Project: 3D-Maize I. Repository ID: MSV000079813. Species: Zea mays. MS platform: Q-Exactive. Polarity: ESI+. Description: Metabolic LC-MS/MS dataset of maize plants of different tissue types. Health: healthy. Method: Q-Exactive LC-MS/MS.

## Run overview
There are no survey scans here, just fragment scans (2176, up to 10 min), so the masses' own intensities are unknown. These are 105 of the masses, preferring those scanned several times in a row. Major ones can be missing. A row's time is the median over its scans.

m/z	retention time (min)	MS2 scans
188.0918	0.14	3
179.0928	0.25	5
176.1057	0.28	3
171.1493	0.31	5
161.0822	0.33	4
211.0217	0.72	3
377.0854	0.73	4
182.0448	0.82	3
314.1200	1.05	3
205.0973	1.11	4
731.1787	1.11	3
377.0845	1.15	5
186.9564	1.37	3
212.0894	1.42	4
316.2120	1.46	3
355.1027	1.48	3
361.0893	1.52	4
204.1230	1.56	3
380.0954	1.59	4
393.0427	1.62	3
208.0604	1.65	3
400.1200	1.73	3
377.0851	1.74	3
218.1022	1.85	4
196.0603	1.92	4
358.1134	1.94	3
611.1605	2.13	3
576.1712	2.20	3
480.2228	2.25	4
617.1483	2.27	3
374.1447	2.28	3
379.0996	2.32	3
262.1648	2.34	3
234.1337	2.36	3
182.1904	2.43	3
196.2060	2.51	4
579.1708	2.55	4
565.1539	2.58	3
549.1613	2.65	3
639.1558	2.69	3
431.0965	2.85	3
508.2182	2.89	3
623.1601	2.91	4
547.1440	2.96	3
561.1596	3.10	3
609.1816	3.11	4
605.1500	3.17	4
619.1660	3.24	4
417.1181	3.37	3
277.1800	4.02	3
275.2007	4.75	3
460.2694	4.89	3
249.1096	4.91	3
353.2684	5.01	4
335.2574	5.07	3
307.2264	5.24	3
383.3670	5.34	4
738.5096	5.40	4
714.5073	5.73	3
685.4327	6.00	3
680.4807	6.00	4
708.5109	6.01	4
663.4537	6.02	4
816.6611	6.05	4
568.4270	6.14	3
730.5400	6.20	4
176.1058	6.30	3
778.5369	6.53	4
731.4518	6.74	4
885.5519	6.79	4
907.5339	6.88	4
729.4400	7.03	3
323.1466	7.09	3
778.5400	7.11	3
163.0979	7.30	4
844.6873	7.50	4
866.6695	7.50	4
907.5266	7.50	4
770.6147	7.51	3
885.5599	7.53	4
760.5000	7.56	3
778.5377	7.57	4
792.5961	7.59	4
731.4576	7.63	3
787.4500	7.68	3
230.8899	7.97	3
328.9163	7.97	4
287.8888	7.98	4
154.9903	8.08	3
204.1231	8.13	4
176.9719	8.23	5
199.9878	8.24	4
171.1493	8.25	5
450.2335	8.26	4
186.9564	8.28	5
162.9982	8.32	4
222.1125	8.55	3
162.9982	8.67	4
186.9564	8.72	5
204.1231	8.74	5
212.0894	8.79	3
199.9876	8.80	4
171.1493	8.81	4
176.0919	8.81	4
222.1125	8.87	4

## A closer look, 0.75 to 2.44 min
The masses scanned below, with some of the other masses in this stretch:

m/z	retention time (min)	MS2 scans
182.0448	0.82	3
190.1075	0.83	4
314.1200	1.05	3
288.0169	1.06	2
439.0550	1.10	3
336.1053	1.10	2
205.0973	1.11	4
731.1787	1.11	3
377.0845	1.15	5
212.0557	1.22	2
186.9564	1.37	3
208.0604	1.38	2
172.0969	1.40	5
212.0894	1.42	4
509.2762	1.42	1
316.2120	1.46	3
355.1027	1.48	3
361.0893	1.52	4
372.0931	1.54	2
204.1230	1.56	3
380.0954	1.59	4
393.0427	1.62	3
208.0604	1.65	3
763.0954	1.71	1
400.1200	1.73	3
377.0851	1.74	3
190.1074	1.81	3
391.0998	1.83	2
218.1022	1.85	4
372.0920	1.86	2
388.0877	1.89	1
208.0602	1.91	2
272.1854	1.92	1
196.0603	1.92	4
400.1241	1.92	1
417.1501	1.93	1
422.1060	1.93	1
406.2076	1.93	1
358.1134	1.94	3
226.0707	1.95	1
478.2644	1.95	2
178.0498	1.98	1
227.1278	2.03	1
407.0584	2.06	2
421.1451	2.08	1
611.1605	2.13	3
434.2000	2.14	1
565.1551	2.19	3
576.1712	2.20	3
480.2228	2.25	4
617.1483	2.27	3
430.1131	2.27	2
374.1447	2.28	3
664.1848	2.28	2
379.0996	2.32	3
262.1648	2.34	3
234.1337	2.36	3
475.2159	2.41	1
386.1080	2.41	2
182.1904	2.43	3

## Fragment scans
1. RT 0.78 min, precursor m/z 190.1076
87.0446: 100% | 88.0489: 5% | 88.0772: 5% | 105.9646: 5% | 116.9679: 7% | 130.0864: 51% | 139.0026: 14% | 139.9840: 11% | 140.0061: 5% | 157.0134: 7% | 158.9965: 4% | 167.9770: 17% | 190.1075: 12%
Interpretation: Ion formula C8H16NO4+; adduct and structure open. Likely class: Carboxylic acids and derivatives. This scan alone may not settle the call.
Peak formulas, by exact mass: 190.1075 C8H16NO4+ (precursor); 130.0864 C6H12NO2+ loss of C2H4O2; 87.0446 C4H7O2+

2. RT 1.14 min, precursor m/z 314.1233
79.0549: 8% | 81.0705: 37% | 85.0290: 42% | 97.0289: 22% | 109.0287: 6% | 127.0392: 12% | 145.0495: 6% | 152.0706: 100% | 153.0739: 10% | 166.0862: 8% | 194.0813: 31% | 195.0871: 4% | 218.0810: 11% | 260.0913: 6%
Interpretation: Likely formula C14H19NO7 ([M+H]+, ion C14H20NO7+).
Chance of each structure for C14H19NO7 [M+H]+: O=C1C2CC=CCC2C(=O)N1C1OC(CO)C(O)C(O)C1O (in silico): 0.20; other: 0.80
Peak formulas, by exact mass: 260.0913 C14H14NO4+ loss of 3 H2O; 218.0810 C12H12NO3+; 194.0813 C10H12NO3+; 166.0862 C9H12NO2+; 152.0706 C8H10NO2+; 145.0495 C6H9O4+; 127.0392 C6H7O3+; 109.0287 C6H5O2+; 97.0289 C5H5O2+; 85.0290 C4H5O2+; 81.0705 C6H9+; 79.0549 C6H7+

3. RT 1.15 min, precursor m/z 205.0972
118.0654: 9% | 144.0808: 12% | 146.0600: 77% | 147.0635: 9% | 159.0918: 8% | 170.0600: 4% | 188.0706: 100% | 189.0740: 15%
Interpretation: [M+H]+, C11H12N2O2, NC(Cc1c[nH]c2ccccc12)C(=O)O, Tryptophan [level 2] Alternative with the same formula: O=C(O)CNCc1c[nH]c2ccccc12. Compound class: Organoheterocyclic compounds > Indoles and derivatives.
Peak formulas, by exact mass: 188.0706 C11H10NO2+ loss of NH3; 170.0600 C11H8NO+ loss of H2O + NH3; 159.0918 C10H11N2+ loss of CH2O2; 146.0600 C9H8NO+ loss of C2H5NO; 144.0808 C10H10N+ loss of CH3NO2; 118.0654 C8H8N+ loss of C3H5NO2

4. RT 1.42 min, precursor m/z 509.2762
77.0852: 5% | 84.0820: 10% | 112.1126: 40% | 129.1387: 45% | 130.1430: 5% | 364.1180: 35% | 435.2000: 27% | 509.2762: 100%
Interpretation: Likely formula C28H36N4O5 ([M+H]+, ion C28H37N4O5+).
Peak formulas, by exact mass: 509.2762 C28H37N4O5+ (precursor); 364.1180 C21H18NO5+; 129.1387 C7H17N2+; 112.1126 C7H14N+

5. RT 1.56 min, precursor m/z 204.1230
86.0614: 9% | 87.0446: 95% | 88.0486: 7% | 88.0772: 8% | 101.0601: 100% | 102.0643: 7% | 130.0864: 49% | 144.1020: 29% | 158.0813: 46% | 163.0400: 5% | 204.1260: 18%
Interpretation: Ion formula C9H18NO4+; adduct and structure open. Likely class: Carboxylic acids and derivatives.
Peak formulas, by exact mass: 158.0813 C7H12NO3+ loss of C2H6O; 144.1020 C7H14NO2+ loss of C2H4O2; 130.0864 C6H12NO2+ loss of C3H6O2; 101.0601 C5H9O2+; 87.0446 C4H7O2+

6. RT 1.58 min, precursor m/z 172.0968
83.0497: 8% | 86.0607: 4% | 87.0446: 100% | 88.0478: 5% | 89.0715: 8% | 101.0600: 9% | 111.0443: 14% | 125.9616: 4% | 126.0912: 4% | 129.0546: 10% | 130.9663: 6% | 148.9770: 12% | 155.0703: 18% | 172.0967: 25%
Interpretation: Ion formula C8H14NO3+; adduct and structure open.
Peak formulas, by exact mass: 172.0967 C8H14NO3+ (precursor); 155.0703 C8H11O3+ loss of NH3; 129.0546 C6H9O3+ loss of C2H5N; 126.0912 C7H12NO+ loss of CH2O2; 111.0443 C6H7O2+ loss of C2H7NO; 101.0600 C5H9O2+ loss of C3H5NO; 87.0446 C4H7O2+ loss of C4H7NO; 86.0607 C4H8NO+ loss of C4H6O2; 83.0497 C5H7O+ loss of C3H7NO2

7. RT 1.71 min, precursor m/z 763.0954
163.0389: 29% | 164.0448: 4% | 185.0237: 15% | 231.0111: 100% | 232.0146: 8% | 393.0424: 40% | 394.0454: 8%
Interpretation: Ion formula C30H28NaO22+; adduct and structure open.
Peak formulas, by exact mass: 393.0424 C15H14NaO11+; 231.0111 C6H8NaO8+; 163.0389 C9H7O3+

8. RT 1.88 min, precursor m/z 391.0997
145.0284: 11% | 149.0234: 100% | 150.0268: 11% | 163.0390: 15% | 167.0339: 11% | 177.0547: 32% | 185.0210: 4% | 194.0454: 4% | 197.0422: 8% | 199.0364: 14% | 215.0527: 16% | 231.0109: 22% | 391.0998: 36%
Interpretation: 3-O-Feruloylquinic acid, COc1cc(C=CC(=O)OC2CC(O)(C(=O)O)CC(O)C2O)ccc1O or a close isomer (C17H20O9, [M+Na]+). Likely class: Organooxygen compounds.
Chance of each structure for C17H20O9 [M+Na]+: 3-O-Feruloylquinic acid, COc1cc(C=CC(=O)OC2CC(O)(C(=O)O)CC(O)C2O)ccc1O: 0.36; 4-Feruloylquinic acid, COc1cc(C=CC(=O)OC2C(O)CC(O)(C(=O)O)CC2O)ccc1O: 0.09; COc1ccc(C=CC(=O)OC2C(O)CC(O)(C(=O)O)CC2O)cc1O: 0.04; COc1ccc(C=CC(=O)OC2CC(O)(C(=O)O)CC(O)C2O)cc1O: 0.03; other: 0.48
Peak formulas, by exact mass: 391.0998 C17H20NaO9+ (precursor); 231.0109 C6H8NaO8+; 215.0527 C7H12NaO6+; 199.0364 C10H8NaO3+; 197.0422 C7H10NaO5+; 185.0210 C9H6NaO3+; 177.0547 C10H9O3+; 167.0339 C8H7O4+; 163.0390 C9H7O3+; 149.0234 C8H5O3+; 145.0284 C9H5O2+

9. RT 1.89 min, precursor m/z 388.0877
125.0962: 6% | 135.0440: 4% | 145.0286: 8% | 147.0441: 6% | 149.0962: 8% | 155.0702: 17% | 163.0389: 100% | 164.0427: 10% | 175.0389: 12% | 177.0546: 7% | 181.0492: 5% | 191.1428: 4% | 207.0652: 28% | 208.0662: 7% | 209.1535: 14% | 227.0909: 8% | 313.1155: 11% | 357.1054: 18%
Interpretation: Likely formula C15H14O11 ([M+NH4]+, ion C15H18NO11+). This scan alone may not settle the call.
Chance of each structure for C15H14O11 [M+NH4]+: 2-O-Caffeoylhydroxycitric acid, O=C(O)CC(O)(C(=O)O)C(OC(=O)C=Cc1ccc(O)c(O)c1)C(=O)O: 0.19; other: 0.81
Peak formulas, by exact mass: 227.0909 C11H15O5+; 207.0652 C11H11O4+; 181.0492 C9H9O4+; 177.0546 C10H9O3+; 175.0389 C10H7O3+; 163.0389 C9H7O3+; 155.0702 C8H11O3+; 149.0962 C10H13O+; 147.0441 C9H7O2+; 145.0286 C9H5O2+; 135.0440 C8H7O2+; 125.0962 C8H13O+

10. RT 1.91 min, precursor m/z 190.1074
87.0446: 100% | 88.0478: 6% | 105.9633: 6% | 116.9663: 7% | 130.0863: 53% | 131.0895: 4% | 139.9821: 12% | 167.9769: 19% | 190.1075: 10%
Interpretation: Ion formula C8H16NO4+; adduct and structure open. Likely class: Carboxylic acids and derivatives.
Peak formulas, by exact mass: 190.1075 C8H16NO4+ (precursor); 130.0863 C6H12NO2+ loss of C2H4O2; 87.0446 C4H7O2+

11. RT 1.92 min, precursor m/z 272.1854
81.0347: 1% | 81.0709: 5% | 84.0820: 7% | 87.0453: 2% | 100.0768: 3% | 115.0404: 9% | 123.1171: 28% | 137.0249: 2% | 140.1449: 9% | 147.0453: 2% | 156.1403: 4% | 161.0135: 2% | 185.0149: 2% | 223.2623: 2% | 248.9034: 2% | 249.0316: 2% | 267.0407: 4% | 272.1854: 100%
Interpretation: Likely formula C14H25NO4 ([M+H]+, ion C14H26NO4+). This scan alone may not settle the call.
Chance of each structure for C14H25NO4 [M+H]+: CC1(C)CC(OC(=O)CCCC(=O)O)CC(C)(C)N1: 0.25; COC(=O)CCC(=O)OC1CC(C)(C)NC(C)(C)C1: 0.06; CC(CC(=O)OC1CC(C)(C)NC(C)(C)C1)C(=O)O: 0.04; other: 0.65
Peak formulas, by exact mass: 272.1854 C14H26NO4+ (precursor); 147.0453 C9H7O2+; 123.1171 C9H15+; 100.0768 C5H10NO+; 81.0709 C6H9+

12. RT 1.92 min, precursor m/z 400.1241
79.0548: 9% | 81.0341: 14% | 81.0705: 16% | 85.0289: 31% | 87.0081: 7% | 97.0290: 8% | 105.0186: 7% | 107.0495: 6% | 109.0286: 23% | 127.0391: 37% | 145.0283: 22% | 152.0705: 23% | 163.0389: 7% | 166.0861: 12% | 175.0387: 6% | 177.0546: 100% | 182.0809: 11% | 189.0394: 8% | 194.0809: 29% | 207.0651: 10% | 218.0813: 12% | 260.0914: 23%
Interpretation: Ion formula C17H22NO10+; adduct and structure open.
Peak formulas, by exact mass: 260.0914 C14H14NO4+; 218.0813 C12H12NO3+; 207.0651 C11H11O4+; 194.0809 C10H12NO3+; 189.0394 C7H9O6+; 182.0809 C9H12NO3+; 177.0546 C10H9O3+; 175.0387 C10H7O3+; 166.0861 C9H12NO2+; 163.0389 C9H7O3+; 152.0705 C8H10NO2+; 145.0283 C9H5O2+; 127.0391 C6H7O3+; 109.0286 C6H5O2+; 107.0495 C7H7O+; 105.0186 C3H5O4+; 97.0290 C5H5O2+; 87.0081 C3H3O3+; 85.0289 C4H5O2+; 81.0705 C6H9+; 81.0341 C5H5O+; 79.0548 C6H7+

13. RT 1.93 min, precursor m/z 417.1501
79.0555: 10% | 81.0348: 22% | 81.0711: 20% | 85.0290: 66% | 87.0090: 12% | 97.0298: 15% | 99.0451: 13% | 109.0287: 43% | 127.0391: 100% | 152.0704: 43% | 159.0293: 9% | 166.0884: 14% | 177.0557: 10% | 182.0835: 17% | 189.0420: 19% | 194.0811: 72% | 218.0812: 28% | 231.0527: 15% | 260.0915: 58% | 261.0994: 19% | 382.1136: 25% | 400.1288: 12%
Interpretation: Likely formula C17H21NO10 ([M+NH4]+, ion C17H25N2O10+).
Chance of each structure for C17H21NO10 [M+NH4]+: O=C(O)CC(=O)OCC1OC(N2C(=O)C3CC=CCC3C2=O)C(O)C(O)C1O (in silico): 0.12; other: 0.88
Peak formulas, by exact mass: 382.1136 C17H20NO9+ loss of H2O + NH3; 261.0994 C14H15NO4+•; 260.0915 C14H14NO4+; 218.0812 C12H12NO3+; 194.0811 C10H12NO3+; 189.0420 C10H7NO3+•; 182.0835 C12H10N2+•; 177.0557 C10H9O3+; 159.0293 C6H7O5+; 152.0704 C8H10NO2+; 127.0391 C6H7O3+; 109.0287 C6H5O2+; 99.0451 C5H7O2+; 85.0290 C4H5O2+

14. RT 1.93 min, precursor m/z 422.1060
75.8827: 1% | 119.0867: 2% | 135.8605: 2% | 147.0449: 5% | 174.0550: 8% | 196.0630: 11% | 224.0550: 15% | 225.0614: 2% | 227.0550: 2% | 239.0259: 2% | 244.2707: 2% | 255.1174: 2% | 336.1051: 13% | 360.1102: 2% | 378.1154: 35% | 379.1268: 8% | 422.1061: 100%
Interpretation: Elutes with scan 13, and the two masses fit one molecule, C17H21NO10, as [M+NH4]+ there and [M+Na]+ here. The ion is then C17H21NNaO10+.
Peak formulas, by exact mass: 422.1061 C17H21NNaO10+ (precursor); 378.1154 C16H21NNaO8+ loss of CO2; 336.1051 C14H19NNaO7+ loss of C3H2O3; 227.0550 C10H11O6+; 225.0614 C7H13O8+; 224.0550 C10H10NO5+; 174.0550 C10H8NO2+; 147.0449 C9H7O2+; 119.0867 C9H11+

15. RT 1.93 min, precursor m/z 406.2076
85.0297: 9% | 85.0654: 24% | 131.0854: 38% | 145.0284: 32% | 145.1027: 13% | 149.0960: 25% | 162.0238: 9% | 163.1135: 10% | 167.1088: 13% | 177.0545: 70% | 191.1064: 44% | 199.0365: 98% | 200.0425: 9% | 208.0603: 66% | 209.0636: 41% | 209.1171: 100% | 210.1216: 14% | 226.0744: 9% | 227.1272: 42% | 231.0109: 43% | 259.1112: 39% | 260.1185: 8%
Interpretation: Ion formula C18H32NO9+; adduct and structure open. Likely class: Fatty Acyls.
Peak formulas, by exact mass: 227.1272 C12H19O4+; 209.1171 C12H17O3+; 208.0603 C10H10NO4+; 191.1064 C12H15O2+; 177.0545 C10H9O3+; 149.0960 C10H13O+; 145.0284 C9H5O2+; 131.0854 C10H11+; 85.0654 C5H9O+

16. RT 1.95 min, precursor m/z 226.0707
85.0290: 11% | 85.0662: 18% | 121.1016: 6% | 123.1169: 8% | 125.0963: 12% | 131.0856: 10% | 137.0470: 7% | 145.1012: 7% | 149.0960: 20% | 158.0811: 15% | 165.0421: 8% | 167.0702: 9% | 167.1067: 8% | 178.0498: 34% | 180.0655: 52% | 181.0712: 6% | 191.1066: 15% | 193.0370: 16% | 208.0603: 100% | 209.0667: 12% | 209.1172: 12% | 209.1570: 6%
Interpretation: Likely formula C10H11NO5 ([M+H]+, ion C10H12NO5+).
Chance of each structure for C10H11NO5 [M+H]+: HM2BOA, COc1ccc2c(c1OC)OC(O)C(=O)N2: 0.35; COc1c(CO)ccc2c1OC(O)C(=O)N2: 0.06; 7-amino-3-hydroxy-4,6-dimethoxy-3H-2-benzofuran-1-one, COc1cc(OC)c2c(c1N)C(=O)OC2O: 0.05; other: 0.54
Peak formulas, by exact mass: 208.0603 C10H10NO4+ loss of H2O; 193.0370 C9H7NO4+•; 180.0655 C9H10NO3+ loss of CH2O2; 178.0498 C9H8NO3+ loss of CH4O2; 167.0702 C9H11O3+ loss of CHNO2; 85.0290 C4H5O2+

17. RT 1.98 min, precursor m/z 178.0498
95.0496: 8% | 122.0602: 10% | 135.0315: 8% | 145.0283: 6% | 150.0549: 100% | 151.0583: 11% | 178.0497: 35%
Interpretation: Ion formula C9H8NO3+; adduct and structure open. May be an in-source fragment.
Peak formulas, by exact mass: 178.0497 C9H8NO3+ (precursor); 150.0549 C8H8NO2+ loss of CO; 122.0602 C7H8NO+ loss of C2O2; 95.0496 C6H7O+ loss of C3HNO2

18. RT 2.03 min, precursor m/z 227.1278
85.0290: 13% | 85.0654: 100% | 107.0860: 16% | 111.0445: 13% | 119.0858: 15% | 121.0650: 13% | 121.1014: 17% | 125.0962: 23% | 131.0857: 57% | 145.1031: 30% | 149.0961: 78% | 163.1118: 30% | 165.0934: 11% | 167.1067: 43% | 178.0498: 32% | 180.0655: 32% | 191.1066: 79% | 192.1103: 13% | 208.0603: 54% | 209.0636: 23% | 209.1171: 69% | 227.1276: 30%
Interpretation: Ion formula C12H19O4+; adduct and structure open.
Peak formulas, by exact mass: 227.1276 C12H19O4+ (precursor); 209.1171 C12H17O3+ loss of H2O; 191.1066 C12H15O2+ loss of 2 H2O; 167.1067 C10H15O2+ loss of C2H4O2; 163.1118 C11H15O+ loss of CH2O2 + H2O; 149.0961 C10H13O+ loss of C2H6O3; 131.0857 C10H11+; 125.0962 C8H13O+; 121.1014 C9H13+; 121.0650 C8H9O+; 119.0858 C9H11+; 111.0445 C6H7O2+; 107.0860 C8H11+; 85.0654 C5H9O+; 85.0290 C4H5O2+

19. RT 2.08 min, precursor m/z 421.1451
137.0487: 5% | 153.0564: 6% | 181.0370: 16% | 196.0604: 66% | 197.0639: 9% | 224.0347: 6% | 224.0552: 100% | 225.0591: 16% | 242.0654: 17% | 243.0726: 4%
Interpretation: Ion formula C16H25N2O11+; adduct and structure open. Likely class: Organooxygen compounds.
Peak formulas, by exact mass: 243.0726 C7H15O9+; 242.0654 C10H12NO6+; 224.0552 C10H10NO5+; 196.0604 C9H10NO4+; 181.0370 C8H7NO4+•

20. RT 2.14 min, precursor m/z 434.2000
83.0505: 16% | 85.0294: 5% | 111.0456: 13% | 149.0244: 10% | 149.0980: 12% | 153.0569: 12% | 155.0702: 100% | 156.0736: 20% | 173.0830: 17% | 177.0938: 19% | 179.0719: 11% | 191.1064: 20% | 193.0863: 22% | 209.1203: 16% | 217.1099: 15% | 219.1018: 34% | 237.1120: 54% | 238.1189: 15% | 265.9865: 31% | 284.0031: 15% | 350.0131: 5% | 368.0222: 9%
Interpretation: Likely formula C19H28O10 ([M+NH4]+, ion C19H32NO10+).
Peak formulas, by exact mass: 237.1120 C13H17O4+; 219.1018 C13H15O3+; 217.1099 C13H15NO2+•; 209.1203 C15H15N+•; 193.0863 C11H13O3+; 191.1064 C12H15O2+; 173.0830 C11H11NO+•; 155.0702 C8H11O3+; 153.0569 C11H7N+•; 149.0244 C8H5O3+; 85.0294 C4H5O2+

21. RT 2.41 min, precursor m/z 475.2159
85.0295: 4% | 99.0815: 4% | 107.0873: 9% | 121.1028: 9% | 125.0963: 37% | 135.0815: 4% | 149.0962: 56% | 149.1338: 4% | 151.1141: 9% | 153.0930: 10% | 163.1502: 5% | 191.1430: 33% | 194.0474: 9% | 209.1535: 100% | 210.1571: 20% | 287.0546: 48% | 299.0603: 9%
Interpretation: Likely formula C22H34O11 ([M+H]+, ion C22H35O11+). This scan alone may not settle the call.
Peak formulas, by exact mass: 299.0603 C9H15O11+; 209.1535 C13H21O2+; 191.1430 C13H19O+; 149.1338 C11H17+; 149.0962 C10H13O+; 135.0815 C9H11O+; 125.0963 C8H13O+; 99.0815 C6H11O+; 85.0295 C4H5O2+

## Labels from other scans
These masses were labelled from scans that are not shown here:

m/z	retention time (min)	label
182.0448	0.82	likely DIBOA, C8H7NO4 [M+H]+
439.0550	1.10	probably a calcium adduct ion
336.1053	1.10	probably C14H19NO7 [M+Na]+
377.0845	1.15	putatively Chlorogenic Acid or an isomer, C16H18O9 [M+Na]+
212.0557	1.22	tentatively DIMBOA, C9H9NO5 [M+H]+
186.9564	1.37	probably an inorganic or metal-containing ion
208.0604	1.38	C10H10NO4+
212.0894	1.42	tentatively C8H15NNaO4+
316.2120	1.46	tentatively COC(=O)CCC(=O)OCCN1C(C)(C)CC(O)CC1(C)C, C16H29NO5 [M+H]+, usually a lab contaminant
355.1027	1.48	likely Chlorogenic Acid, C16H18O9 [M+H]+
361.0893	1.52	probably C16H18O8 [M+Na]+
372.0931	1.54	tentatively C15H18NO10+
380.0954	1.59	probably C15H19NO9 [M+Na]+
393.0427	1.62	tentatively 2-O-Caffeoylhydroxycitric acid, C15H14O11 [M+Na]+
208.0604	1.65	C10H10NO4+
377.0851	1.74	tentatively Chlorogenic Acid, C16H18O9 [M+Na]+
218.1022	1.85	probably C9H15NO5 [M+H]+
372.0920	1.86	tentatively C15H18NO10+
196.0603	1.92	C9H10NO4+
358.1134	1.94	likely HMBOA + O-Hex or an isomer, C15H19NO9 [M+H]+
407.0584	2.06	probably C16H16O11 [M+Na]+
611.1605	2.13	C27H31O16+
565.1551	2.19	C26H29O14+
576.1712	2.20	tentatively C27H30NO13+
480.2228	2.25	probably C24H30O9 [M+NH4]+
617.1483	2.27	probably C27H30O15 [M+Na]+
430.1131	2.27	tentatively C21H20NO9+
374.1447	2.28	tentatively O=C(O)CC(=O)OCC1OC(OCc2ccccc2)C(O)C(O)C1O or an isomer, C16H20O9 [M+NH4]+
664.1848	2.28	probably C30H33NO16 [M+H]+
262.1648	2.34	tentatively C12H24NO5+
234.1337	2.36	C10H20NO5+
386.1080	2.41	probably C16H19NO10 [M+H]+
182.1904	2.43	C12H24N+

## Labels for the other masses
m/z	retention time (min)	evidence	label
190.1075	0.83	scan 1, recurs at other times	probably C8H16NO4+ (perhaps background, or a peak's tail)
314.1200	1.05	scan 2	probably C14H19NO7 [M+H]+
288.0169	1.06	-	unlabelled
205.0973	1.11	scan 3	putatively Tryptophan or an isomer, C11H12N2O2 [M+H]+
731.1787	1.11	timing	probably [2M+Na]+ of the molecule that gives 377.0845 (putatively Chlorogenic Acid or an isomer)
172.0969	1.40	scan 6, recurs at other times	C8H14NO3+ (perhaps background, or a peak's tail)
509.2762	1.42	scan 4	probably C28H36N4O5 [M+H]+
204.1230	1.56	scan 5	C9H18NO4+
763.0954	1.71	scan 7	C30H28NaO22+
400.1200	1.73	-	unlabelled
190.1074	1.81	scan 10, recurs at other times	C8H16NO4+ (perhaps background, or a peak's tail)
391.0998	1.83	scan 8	3-O-Feruloylquinic acid or an isomer, C17H20O9 [M+Na]+
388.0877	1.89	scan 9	probably C15H14O11 [M+NH4]+
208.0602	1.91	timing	probably [M+H-H2O]+ of the molecule that gives 226.0707 (C10H11NO5)
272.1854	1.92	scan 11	probably C14H25NO4 [M+H]+
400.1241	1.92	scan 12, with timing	probably [M+H]+ of the molecule that gives 417.1501 (C17H21NO10)
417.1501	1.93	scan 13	probably C17H21NO10 [M+NH4]+
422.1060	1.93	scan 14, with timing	probably [M+Na]+ of the molecule that gives 417.1501 (C17H21NO10)
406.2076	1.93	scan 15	C18H32NO9+
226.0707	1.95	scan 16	probably C10H11NO5 [M+H]+
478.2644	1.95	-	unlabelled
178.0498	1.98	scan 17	C9H8NO3+
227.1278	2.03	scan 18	C12H19O4+
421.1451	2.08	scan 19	C16H25N2O11+
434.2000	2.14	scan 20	probably C19H28O10 [M+NH4]+
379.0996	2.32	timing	probably [M+Na]+ of the molecule that gives 374.1447 (tentatively O=C(O)CC(=O)OCC1OC(OCc2ccccc2)C(O)C(O)C1O or an isomer)
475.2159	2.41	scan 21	probably C22H34O11 [M+H]+

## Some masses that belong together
- At 1.15 min, 2 masses probably come from one molecule, putatively Chlorogenic Acid or an isomer (C16H18O9): 377.0845 [M+Na]+ and 731.1787 [2M+Na]+.
- At 1.93 min, 3 masses probably come from one molecule, C17H21NO10: 417.1501 [M+NH4]+, 400.1241 [M+H]+ and 422.1060 [M+Na]+.
- At 1.95 min, 2 masses probably come from one molecule, C10H11NO5: 226.0707 [M+H]+ and 208.0602 [M+H-H2O]+.
- At 2.28 min, 2 masses probably come from one molecule, tentatively O=C(O)CC(=O)OCC1OC(OCc2ccccc2)C(O)C(O)C1O or an isomer (C16H20O9): 374.1447 [M+NH4]+ and 379.0996 [M+Na]+.